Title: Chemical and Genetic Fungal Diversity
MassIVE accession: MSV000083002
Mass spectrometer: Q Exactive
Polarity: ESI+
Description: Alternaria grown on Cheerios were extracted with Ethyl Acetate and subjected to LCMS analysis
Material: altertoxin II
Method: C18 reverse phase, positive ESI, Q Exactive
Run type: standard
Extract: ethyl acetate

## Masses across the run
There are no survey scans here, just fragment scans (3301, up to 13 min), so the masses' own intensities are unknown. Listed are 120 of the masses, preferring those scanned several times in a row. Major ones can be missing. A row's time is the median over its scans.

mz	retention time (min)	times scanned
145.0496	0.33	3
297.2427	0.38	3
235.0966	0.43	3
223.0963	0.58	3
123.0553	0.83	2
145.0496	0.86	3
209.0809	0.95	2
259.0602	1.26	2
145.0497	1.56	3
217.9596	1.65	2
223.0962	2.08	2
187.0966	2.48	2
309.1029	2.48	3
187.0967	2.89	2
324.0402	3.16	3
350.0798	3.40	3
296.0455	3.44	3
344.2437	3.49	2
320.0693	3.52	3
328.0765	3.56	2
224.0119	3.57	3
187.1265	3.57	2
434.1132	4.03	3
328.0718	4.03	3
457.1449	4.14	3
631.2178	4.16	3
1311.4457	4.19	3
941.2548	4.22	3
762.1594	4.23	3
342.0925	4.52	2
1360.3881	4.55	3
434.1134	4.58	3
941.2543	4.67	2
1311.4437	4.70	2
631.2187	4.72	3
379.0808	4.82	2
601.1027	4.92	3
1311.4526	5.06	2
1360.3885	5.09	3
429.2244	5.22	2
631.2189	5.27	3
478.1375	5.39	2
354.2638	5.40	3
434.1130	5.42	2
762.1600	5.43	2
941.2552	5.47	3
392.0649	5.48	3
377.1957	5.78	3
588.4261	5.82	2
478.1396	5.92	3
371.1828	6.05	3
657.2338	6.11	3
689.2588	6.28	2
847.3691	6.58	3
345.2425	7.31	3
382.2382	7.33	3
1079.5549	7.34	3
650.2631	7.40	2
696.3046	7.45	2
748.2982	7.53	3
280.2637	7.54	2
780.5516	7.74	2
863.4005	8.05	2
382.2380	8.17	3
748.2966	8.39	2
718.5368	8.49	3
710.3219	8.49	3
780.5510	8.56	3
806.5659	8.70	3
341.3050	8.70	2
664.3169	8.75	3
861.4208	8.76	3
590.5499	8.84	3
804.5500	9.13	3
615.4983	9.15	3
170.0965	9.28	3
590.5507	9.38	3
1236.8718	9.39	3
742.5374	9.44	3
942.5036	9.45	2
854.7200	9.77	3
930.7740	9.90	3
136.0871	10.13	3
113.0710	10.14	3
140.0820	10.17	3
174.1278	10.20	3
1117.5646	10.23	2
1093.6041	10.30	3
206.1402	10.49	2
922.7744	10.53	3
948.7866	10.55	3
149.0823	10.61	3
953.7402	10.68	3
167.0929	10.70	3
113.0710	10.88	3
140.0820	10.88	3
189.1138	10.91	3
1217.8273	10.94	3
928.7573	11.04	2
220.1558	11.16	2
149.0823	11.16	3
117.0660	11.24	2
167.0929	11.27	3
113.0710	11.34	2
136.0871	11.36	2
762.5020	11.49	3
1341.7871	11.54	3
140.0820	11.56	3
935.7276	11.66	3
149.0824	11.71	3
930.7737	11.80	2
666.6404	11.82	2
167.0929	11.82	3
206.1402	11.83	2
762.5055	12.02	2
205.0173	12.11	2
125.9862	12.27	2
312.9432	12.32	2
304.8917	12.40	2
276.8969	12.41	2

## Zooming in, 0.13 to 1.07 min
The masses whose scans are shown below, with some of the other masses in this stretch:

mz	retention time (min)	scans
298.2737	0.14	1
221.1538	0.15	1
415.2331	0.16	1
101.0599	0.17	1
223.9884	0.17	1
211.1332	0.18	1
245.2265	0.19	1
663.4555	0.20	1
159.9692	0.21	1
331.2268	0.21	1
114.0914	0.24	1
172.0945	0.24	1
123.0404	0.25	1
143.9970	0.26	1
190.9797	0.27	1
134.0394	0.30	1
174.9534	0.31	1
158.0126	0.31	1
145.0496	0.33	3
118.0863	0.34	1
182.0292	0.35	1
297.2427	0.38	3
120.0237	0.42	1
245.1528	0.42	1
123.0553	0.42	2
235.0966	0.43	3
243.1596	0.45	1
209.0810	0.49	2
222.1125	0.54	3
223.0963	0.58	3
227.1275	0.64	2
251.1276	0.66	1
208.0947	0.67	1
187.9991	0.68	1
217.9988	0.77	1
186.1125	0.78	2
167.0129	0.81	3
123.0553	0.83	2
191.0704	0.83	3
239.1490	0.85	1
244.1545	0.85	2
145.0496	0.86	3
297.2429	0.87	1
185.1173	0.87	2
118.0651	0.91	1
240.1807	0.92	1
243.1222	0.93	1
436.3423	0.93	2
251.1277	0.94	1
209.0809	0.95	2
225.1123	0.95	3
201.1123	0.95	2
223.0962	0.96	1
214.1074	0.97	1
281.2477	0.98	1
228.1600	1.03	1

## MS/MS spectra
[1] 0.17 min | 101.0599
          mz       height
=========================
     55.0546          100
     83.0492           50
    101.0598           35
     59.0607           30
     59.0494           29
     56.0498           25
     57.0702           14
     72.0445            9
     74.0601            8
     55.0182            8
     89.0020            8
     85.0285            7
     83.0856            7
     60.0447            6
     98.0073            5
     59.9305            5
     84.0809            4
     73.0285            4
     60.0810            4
Ion C5H9O2+, likely [M+H]+ of C5H8O2; structure open. (p = 0.93).
Ranked candidates for C5H8O2 [M+H]+: 24% 5-valerolactone, O=C1CCCCO1; 11% pent-2-enoic acid, CCC=CC(=O)O; 3% 4-ethyloxetan-2-one, CCC1CC(=O)O1; 3% Cyclobutanecarboxylic acid, O=C(O)C1CCC1; 59% none of these
Annotated peaks: 55.0182 C3H3O+ loss of C2H6O; 55.0546 C4H7+ loss of CH2O2; 57.0702 C4H9+ loss of CO2; 59.0494 C3H7O+ loss of C2H2O; 73.0285 C3H5O2+ loss of C2H4; 83.0492 C5H7O+ loss of H2O; 85.0285 C4H5O2+ loss of CH4; 101.0598 precursor

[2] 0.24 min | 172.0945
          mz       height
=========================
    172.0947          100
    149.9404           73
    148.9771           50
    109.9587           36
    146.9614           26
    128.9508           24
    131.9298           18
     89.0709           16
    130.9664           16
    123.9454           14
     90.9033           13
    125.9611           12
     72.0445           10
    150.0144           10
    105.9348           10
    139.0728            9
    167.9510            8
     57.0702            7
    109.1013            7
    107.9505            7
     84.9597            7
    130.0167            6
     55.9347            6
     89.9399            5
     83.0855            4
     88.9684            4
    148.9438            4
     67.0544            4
Fragments with one fitting formula: 57.0702 C4H9+.

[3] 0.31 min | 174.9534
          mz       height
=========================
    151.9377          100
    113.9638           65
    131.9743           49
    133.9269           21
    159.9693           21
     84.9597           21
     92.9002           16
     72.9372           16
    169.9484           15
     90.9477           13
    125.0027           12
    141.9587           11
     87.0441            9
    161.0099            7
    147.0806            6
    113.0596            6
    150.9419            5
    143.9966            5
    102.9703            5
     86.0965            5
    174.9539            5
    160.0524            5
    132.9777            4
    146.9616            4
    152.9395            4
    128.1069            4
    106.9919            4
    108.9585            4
Likely inorganic or metal-containing ion. (p = 0.80)

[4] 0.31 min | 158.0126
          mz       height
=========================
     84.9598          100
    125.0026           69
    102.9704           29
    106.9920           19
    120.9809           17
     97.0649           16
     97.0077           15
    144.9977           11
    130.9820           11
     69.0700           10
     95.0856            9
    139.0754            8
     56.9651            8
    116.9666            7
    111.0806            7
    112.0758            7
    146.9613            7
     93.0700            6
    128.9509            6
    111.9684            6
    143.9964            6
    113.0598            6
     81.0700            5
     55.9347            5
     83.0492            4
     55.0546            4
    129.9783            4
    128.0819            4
No annotation.

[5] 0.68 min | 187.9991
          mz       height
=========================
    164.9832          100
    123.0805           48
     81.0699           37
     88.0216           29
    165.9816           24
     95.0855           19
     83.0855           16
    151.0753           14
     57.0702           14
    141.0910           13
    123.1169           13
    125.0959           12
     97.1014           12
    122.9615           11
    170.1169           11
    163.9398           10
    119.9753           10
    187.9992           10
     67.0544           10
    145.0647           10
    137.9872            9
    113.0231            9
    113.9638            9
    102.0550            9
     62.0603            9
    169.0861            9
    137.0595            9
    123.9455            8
Reads as calcium adduct ion (CaC6H7NO2Na+). (p = 0.54)

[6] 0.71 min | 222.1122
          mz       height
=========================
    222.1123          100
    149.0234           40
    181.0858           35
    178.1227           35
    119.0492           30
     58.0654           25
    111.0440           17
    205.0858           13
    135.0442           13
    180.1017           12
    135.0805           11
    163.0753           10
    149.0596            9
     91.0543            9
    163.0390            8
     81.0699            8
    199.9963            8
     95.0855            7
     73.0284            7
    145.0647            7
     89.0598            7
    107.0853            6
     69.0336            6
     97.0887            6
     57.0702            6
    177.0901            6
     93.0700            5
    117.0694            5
Composition C12H16NO3+; not identified further. (p = 0.99).
Annotated peaks: 57.0702 C4H9+ loss of C8H7NO3; 58.0654 C3H8N+ loss of C9H8O3; 69.0336 C4H5O+ loss of C8H11NO2; 73.0284 C3H5O2+ loss of C9H11NO; 81.0699 C6H9+ loss of C6H7NO3; 91.0543 C7H7+ loss of C5H9NO3; 93.0700 C7H9+ loss of C5H7NO3; 95.0855 C7H11+ loss of C5H5NO3; 107.0853 C8H11+ loss of C4H5NO3; 111.0440 C6H7O2+ loss of C6H9NO; 117.0694 C9H9+ loss of C3H7NO3; 119.0492 C8H7O+ loss of C4H9NO2; 135.0442 C8H7O2+ loss of C4H9NO; 135.0805 C9H11O+ loss of C3H5NO2; 145.0647 C10H9O+ loss of C2H7NO2; 149.0234 C8H5O3+ loss of C4H11N; 149.0596 C9H9O2+ loss of C3H7NO; 163.0390 C9H7O3+ loss of C3H9N; 163.0753 C10H11O2+ loss of C2H5NO; 177.0901 C11H13O2+ loss of CH3NO; 178.1227 C11H16NO+ loss of CO2; 180.1017 C10H14NO2+ loss of C2H2O; 181.0858 C10H13O3+ loss of C2H3N; 205.0858 C12H13O3+ loss of NH3; 222.1123 precursor

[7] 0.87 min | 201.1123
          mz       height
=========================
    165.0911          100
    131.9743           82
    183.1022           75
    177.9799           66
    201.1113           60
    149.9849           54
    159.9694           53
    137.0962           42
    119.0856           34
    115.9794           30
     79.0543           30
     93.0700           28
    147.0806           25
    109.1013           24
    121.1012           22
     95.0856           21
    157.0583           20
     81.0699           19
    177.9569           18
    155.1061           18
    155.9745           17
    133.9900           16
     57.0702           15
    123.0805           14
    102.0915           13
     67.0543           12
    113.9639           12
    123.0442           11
Ion C10H17O4+, likely [M+H]+ of C10H16O4; structure open. (p = 0.78).
Annotated peaks: 57.0702 C4H9+ loss of C6H8O4; 67.0543 C5H7+ loss of C5H10O4; 79.0543 C6H7+ loss of C4H10O4; 81.0699 C6H9+ loss of C4H8O4; 93.0700 C7H9+ loss of C3H8O4; 95.0856 C7H11+ loss of C3H6O4; 109.1013 C8H13+ loss of C2H4O4; 119.0856 C9H11+; 121.1012 C9H13+ loss of CH4O4; 123.0442 C7H7O2+; 123.0805 C8H11O+ loss of C2H6O3; 137.0962 C9H13O+ loss of CH2O2 + H2O; 147.0806 C10H11O+ loss of 3 H2O; 155.1061 C9H15O2+ loss of CH2O2; 165.0911 C10H13O2+ loss of 2 H2O; 183.1022 C10H15O3+ loss of H2O; 201.1113 precursor

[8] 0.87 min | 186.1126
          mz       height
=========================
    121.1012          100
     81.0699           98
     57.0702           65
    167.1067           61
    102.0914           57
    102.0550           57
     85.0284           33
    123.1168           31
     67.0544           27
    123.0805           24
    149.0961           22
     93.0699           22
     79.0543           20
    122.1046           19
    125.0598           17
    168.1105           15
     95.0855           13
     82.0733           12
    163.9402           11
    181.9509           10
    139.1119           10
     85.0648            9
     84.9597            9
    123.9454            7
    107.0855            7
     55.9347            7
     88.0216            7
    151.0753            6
Ion C9H16NO3+, likely [M+H]+ of C9H15NO3; structure open. A better scan would help confirm this. (p = 0.77).
Ranked candidates for C9H15NO3 [M+H]+: 6% CC(=O)CC(=O)NC(=O)CC(C)C (in silico); 5% 2-methyl-N-(3-oxobutanoyl)butanamide, CCC(C)C(=O)NC(=O)CC(C)=O; 4% N-(3-oxobutanoyl)pentanamide, CCCCC(=O)NC(=O)CC(C)=O; 85% none of these
Annotated peaks: 57.0702 C4H9+ loss of C5H7NO3; 67.0544 C5H7+ loss of C4H9NO3; 79.0543 C6H7+ loss of C3H9NO3; 81.0699 C6H9+ loss of C3H7NO3; 85.0284 C4H5O2+ loss of C5H11NO; 85.0648 C5H9O+ loss of C4H7NO2; 93.0699 C7H9+ loss of C2H7NO3; 95.0855 C7H11+ loss of C2H5NO3; 102.0550 C4H8NO2+ loss of C5H8O; 102.0914 C5H12NO+ loss of C4H4O2; 107.0855 C8H11+ loss of CH5NO3; 123.0805 C8H11O+ loss of CH5NO2; 125.0598 C7H9O2+ loss of C2H7NO; 151.0753 C9H11O2+ loss of H2O + NH3

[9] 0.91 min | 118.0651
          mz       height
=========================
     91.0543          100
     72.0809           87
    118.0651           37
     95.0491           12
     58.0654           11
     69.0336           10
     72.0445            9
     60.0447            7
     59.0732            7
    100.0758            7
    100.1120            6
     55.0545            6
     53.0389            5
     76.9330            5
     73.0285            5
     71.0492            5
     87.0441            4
Tentative composition C8H8N+.

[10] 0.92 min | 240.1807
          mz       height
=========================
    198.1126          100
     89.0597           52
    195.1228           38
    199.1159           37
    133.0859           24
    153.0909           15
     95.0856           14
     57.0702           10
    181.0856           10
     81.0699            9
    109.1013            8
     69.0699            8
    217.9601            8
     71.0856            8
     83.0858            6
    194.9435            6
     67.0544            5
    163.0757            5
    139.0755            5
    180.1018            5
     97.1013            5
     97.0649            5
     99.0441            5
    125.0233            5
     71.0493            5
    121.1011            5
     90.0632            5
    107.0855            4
Tentative composition C10H26NO5+. A better scan would help confirm this. Some main peaks are unassigned, so the spectrum may be mixed.

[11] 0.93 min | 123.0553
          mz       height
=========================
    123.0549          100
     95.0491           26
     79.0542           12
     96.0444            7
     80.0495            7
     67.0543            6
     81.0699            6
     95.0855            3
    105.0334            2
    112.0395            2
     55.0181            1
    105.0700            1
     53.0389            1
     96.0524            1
Composition C6H7N2O+; not identified further.

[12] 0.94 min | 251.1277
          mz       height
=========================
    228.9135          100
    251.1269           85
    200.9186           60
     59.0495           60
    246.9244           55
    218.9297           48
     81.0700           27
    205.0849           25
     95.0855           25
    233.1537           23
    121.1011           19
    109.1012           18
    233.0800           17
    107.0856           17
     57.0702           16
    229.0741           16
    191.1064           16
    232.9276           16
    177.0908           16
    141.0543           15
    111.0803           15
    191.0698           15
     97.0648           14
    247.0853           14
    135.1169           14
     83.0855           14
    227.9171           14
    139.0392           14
Tentative composition C14H19O4+.

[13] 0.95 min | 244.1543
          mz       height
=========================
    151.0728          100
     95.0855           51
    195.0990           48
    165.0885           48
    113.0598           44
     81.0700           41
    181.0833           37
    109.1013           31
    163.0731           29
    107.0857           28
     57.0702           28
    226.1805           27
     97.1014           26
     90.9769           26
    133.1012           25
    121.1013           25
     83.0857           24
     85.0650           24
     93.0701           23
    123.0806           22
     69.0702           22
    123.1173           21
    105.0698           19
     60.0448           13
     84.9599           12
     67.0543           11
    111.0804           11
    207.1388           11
Tentative composition C12H22NO4+. (p = 0.53).
Annotated peaks: 57.0702 C4H9+ loss of C8H13NO4; 67.0543 C5H7+ loss of C7H15NO4; 69.0702 C5H9+ loss of C7H13NO4; 81.0700 C6H9+ loss of C6H13NO4; 83.0857 C6H11+ loss of C6H11NO4; 85.0650 C5H9O+ loss of C7H13NO3; 93.0701 C7H9+ loss of C5H13NO4; 95.0855 C7H11+ loss of C5H11NO4; 97.1014 C7H13+ loss of C5H9NO4; 105.0698 C8H9+; 107.0857 C8H11+ loss of C4H11NO4; 109.1013 C8H13+ loss of C4H9NO4; 111.0804 C7H11O+ loss of C5H11NO3; 113.0598 C6H9O2+ loss of C6H13NO2; 121.1013 C9H13+ loss of C3H9NO4; 123.0806 C8H11O+ loss of C4H11NO3; 123.1173 C9H15+ loss of C3H7NO4; 133.1012 C10H13+

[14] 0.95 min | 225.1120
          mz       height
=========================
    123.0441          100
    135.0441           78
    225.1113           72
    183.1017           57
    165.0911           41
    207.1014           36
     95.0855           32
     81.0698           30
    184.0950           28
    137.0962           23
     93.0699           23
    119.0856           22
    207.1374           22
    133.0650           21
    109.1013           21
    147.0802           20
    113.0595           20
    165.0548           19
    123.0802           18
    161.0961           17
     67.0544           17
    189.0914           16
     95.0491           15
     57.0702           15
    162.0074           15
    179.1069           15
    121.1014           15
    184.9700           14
Ion C12H17O4+, likely [M+H]+ of C12H16O4; structure open. (p = 0.95).
Annotated peaks: 57.0702 C4H9+ loss of C8H8O4; 67.0544 C5H7+ loss of C7H10O4; 81.0698 C6H9+ loss of C6H8O4; 93.0699 C7H9+ loss of C5H8O4; 95.0491 C6H7O+ loss of C6H10O3; 95.0855 C7H11+ loss of C5H6O4; 109.1013 C8H13+ loss of C4H4O4; 113.0595 C6H9O2+ loss of C6H8O2; 119.0856 C9H11+ loss of C3H6O4; 121.1014 C9H13+ loss of C3H4O4; 123.0441 C7H7O2+ loss of C5H10O2; 123.0802 C8H11O+ loss of C4H6O3; 133.0650 C9H9O+ loss of C3H8O3; 135.0441 C8H7O2+ loss of C4H10O2; 137.0962 C9H13O+ loss of C3H4O3; 147.0802 C10H11O+ loss of C2H6O3; 161.0961 C11H13O+ loss of CH2O2 + H2O; 165.0548 C9H9O3+ loss of C3H8O; 165.0911 C10H13O2+ loss of C2H4O2; 179.1069 C11H15O2+ loss of CH2O2; 183.1017 C10H15O3+ loss of C2H2O; 189.0914 C12H13O2+ loss of 2 H2O; 207.1014 C12H15O3+ loss of H2O; 225.1113 precursor

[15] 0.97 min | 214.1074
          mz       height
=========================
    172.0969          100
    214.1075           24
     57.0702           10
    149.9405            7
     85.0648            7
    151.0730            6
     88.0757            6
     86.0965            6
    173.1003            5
Ion C10H16NO4+, likely [M+H]+ of C10H15NO4; structure open. (p = 0.85).
Annotated peaks: 57.0702 C4H9+ loss of C6H7NO4; 85.0648 C5H9O+ loss of C5H7NO3; 86.0965 C5H12N+ loss of C5H4O4; 88.0757 C4H10NO+ loss of C6H6O3; 172.0969 C8H14NO3+ loss of C2H2O; 214.1075 precursor

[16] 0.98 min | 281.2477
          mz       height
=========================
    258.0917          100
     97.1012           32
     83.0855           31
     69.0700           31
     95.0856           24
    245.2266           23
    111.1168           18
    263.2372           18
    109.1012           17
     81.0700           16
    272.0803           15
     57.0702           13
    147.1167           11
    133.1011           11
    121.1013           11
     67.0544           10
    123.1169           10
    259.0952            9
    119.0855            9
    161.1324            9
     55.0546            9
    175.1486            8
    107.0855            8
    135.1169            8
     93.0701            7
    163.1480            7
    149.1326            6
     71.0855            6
Composition C18H33O2+; not identified further. (p = 1.00).
Annotated peaks: 55.0546 C4H7+; 57.0702 C4H9+; 67.0544 C5H7+; 69.0700 C5H9+; 71.0855 C5H11+; 81.0700 C6H9+; 83.0855 C6H11+ loss of C12H22O2; 93.0701 C7H9+ loss of C11H24O2; 95.0856 C7H11+ loss of C11H22O2; 97.1012 C7H13+ loss of C11H20O2; 107.0855 C8H11+ loss of C10H22O2; 109.1012 C8H13+ loss of C10H20O2; 111.1168 C8H15+ loss of C10H18O2; 119.0855 C9H11+; 121.1013 C9H13+ loss of C9H20O2; 123.1169 C9H15+ loss of C9H18O2; 133.1011 C10H13+; 135.1169 C10H15+ loss of C8H18O2; 147.1167 C11H15+; 149.1326 C11H17+ loss of C7H16O2; 163.1480 C12H19+ loss of C6H14O2; 245.2266 C18H29+ loss of 2 H2O; 263.2372 C18H31O+ loss of H2O

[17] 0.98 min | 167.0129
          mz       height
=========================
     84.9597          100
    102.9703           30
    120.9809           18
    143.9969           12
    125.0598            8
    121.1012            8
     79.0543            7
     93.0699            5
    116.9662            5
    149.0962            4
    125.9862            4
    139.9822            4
Reads as calcium adduct ion (CaC5H7N2O2+). A better scan would help confirm this. (p = 0.87)

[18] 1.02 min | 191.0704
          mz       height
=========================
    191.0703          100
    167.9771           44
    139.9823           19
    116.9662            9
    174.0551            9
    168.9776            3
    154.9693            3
Tentative composition C11H11O3+. A better scan would help confirm this.

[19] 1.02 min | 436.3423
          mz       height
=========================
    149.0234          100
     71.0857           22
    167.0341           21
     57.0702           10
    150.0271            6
Ion C26H46NO4+, likely [M+NH4]+ of C26H42O4; structure open. (p = 0.93). Likely class: Benzene and substituted derivatives.
Ranked candidates for C26H42O4 [M+NH4]+: 11% Dinonyl phthalate, CCCCCCCCCOC(=O)c1ccccc1C(=O)OCCCCCCCCC; 5% Octyl decyl phthalate, CCCCCCCCCCOC(=O)c1ccccc1C(=O)OCCCCCCCC; 4% 1-O-heptyl 2-O-undecyl benzene-1,2-dicarboxylate, CCCCCCCCCCCOC(=O)c1ccccc1C(=O)OCCCCCCC; 3% bis(2-ethylheptyl) benzene-1,2-dicarboxylate, CCCCCC(CC)COC(=O)c1ccccc1C(=O)OCC(CC)CCCCC; 77% none of these
Annotated peaks: 57.0702 C4H9+; 71.0857 C5H11+; 149.0234 C8H5O3+; 167.0341 C8H7O4+

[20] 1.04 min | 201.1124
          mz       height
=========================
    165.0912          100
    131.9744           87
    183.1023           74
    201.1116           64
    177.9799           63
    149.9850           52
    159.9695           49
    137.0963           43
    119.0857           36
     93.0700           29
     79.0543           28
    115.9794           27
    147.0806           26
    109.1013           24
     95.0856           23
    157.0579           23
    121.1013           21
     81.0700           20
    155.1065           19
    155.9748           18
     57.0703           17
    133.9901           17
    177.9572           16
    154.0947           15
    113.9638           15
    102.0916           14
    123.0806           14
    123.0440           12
Ion C10H17O4+, likely [M+H]+ of C10H16O4; structure open. (p = 0.88).
Annotated peaks: 57.0703 C4H9+ loss of C6H8O4; 79.0543 C6H7+ loss of C4H10O4; 81.0700 C6H9+ loss of C4H8O4; 93.0700 C7H9+ loss of C3H8O4; 95.0856 C7H11+ loss of C3H6O4; 109.1013 C8H13+ loss of C2H4O4; 119.0857 C9H11+; 121.1013 C9H13+ loss of CH4O4; 123.0440 C7H7O2+; 123.0806 C8H11O+ loss of C2H6O3; 137.0963 C9H13O+ loss of CH2O2 + H2O; 147.0806 C10H11O+ loss of 3 H2O; 155.1065 C9H15O2+ loss of CH2O2; 165.0912 C10H13O2+ loss of 2 H2O; 183.1023 C10H15O3+ loss of H2O; 201.1116 precursor

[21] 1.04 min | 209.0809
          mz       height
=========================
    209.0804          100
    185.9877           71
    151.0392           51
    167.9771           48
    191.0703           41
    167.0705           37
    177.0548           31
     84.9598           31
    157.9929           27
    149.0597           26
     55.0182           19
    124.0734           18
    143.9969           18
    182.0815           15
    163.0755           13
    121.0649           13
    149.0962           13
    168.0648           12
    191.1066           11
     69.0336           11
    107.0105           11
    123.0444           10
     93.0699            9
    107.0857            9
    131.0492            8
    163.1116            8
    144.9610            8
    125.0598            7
Composition C11H13O4+; not identified further. Possibly formed in the source. (p = 1.00).
Annotated peaks: 55.0182 C3H3O+ loss of C8H10O3; 69.0336 C4H5O+ loss of C7H8O3; 93.0699 C7H9+ loss of C4H4O4; 107.0857 C8H11+ loss of C3H2O4; 121.0649 C8H9O+ loss of C3H4O3; 123.0444 C7H7O2+ loss of C4H6O2; 125.0598 C7H9O2+ loss of C4H4O2; 131.0492 C9H7O+ loss of C2H6O3; 149.0597 C9H9O2+ loss of C2H4O2; 151.0392 C8H7O3+ loss of C3H6O; 163.0755 C10H11O2+ loss of CH2O2; 167.0705 C9H11O3+ loss of C2H2O; 177.0548 C10H9O3+ loss of CH4O; 191.0703 C11H11O3+ loss of H2O; 209.0804 precursor

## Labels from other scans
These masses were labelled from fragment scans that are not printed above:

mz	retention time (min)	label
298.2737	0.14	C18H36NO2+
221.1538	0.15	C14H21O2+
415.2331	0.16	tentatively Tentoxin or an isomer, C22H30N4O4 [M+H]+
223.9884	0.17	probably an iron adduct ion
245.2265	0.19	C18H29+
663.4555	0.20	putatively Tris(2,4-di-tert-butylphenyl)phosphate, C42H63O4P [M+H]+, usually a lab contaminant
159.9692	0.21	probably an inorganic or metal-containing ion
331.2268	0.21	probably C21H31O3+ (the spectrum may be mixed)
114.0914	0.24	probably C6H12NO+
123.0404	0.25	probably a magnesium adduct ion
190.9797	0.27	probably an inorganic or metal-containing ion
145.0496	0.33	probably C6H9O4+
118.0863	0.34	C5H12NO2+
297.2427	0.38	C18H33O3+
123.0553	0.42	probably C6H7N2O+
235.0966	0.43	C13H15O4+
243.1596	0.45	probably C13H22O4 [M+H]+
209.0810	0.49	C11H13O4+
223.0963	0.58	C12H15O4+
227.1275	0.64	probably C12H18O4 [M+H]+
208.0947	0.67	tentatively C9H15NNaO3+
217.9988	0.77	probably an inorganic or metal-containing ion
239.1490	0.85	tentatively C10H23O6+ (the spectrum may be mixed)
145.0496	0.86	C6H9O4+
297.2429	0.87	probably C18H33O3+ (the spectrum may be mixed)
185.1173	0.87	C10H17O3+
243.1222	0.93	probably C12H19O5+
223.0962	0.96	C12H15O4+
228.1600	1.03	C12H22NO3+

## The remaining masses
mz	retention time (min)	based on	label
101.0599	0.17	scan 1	probably C5H8O2 [M+H]+
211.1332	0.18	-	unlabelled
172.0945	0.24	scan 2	unlabelled
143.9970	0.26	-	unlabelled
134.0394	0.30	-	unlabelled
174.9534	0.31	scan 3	probably an inorganic or metal-containing ion
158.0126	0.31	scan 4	unlabelled
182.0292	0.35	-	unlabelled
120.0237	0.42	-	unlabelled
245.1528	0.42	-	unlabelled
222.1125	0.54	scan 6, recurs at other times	C12H16NO3+ (perhaps background, or a peak's tail)
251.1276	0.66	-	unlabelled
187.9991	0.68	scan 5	probably a calcium adduct ion
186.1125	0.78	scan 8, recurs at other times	probably C9H15NO3 [M+H]+ (perhaps background, or a peak's tail)
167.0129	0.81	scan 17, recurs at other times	probably a calcium adduct ion (perhaps background, or a peak's tail)
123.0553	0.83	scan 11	probably C6H7N2O+
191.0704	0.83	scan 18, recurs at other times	tentatively C11H11O3+ (perhaps background, or a peak's tail)
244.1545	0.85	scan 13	tentatively C12H22NO4+
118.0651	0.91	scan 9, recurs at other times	tentatively C8H8N+ (perhaps background, or a peak's tail)
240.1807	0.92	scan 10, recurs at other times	tentatively C10H26NO5+ (the spectrum may be mixed) (perhaps background, or a peak's tail)
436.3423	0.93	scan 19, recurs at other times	probably C26H42O4 [M+NH4]+ (perhaps background, or a peak's tail)
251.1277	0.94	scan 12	tentatively C14H19O4+
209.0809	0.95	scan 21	C11H13O4+
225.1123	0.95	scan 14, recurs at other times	probably C12H16O4 [M+H]+ (perhaps background, or a peak's tail)
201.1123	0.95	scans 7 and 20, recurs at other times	probably C10H16O4 [M+H]+ (perhaps background, or a peak's tail)
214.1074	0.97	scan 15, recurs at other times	probably C10H15NO4 [M+H]+ (perhaps background, or a peak's tail)
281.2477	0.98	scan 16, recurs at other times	C18H33O2+ (perhaps background, or a peak's tail)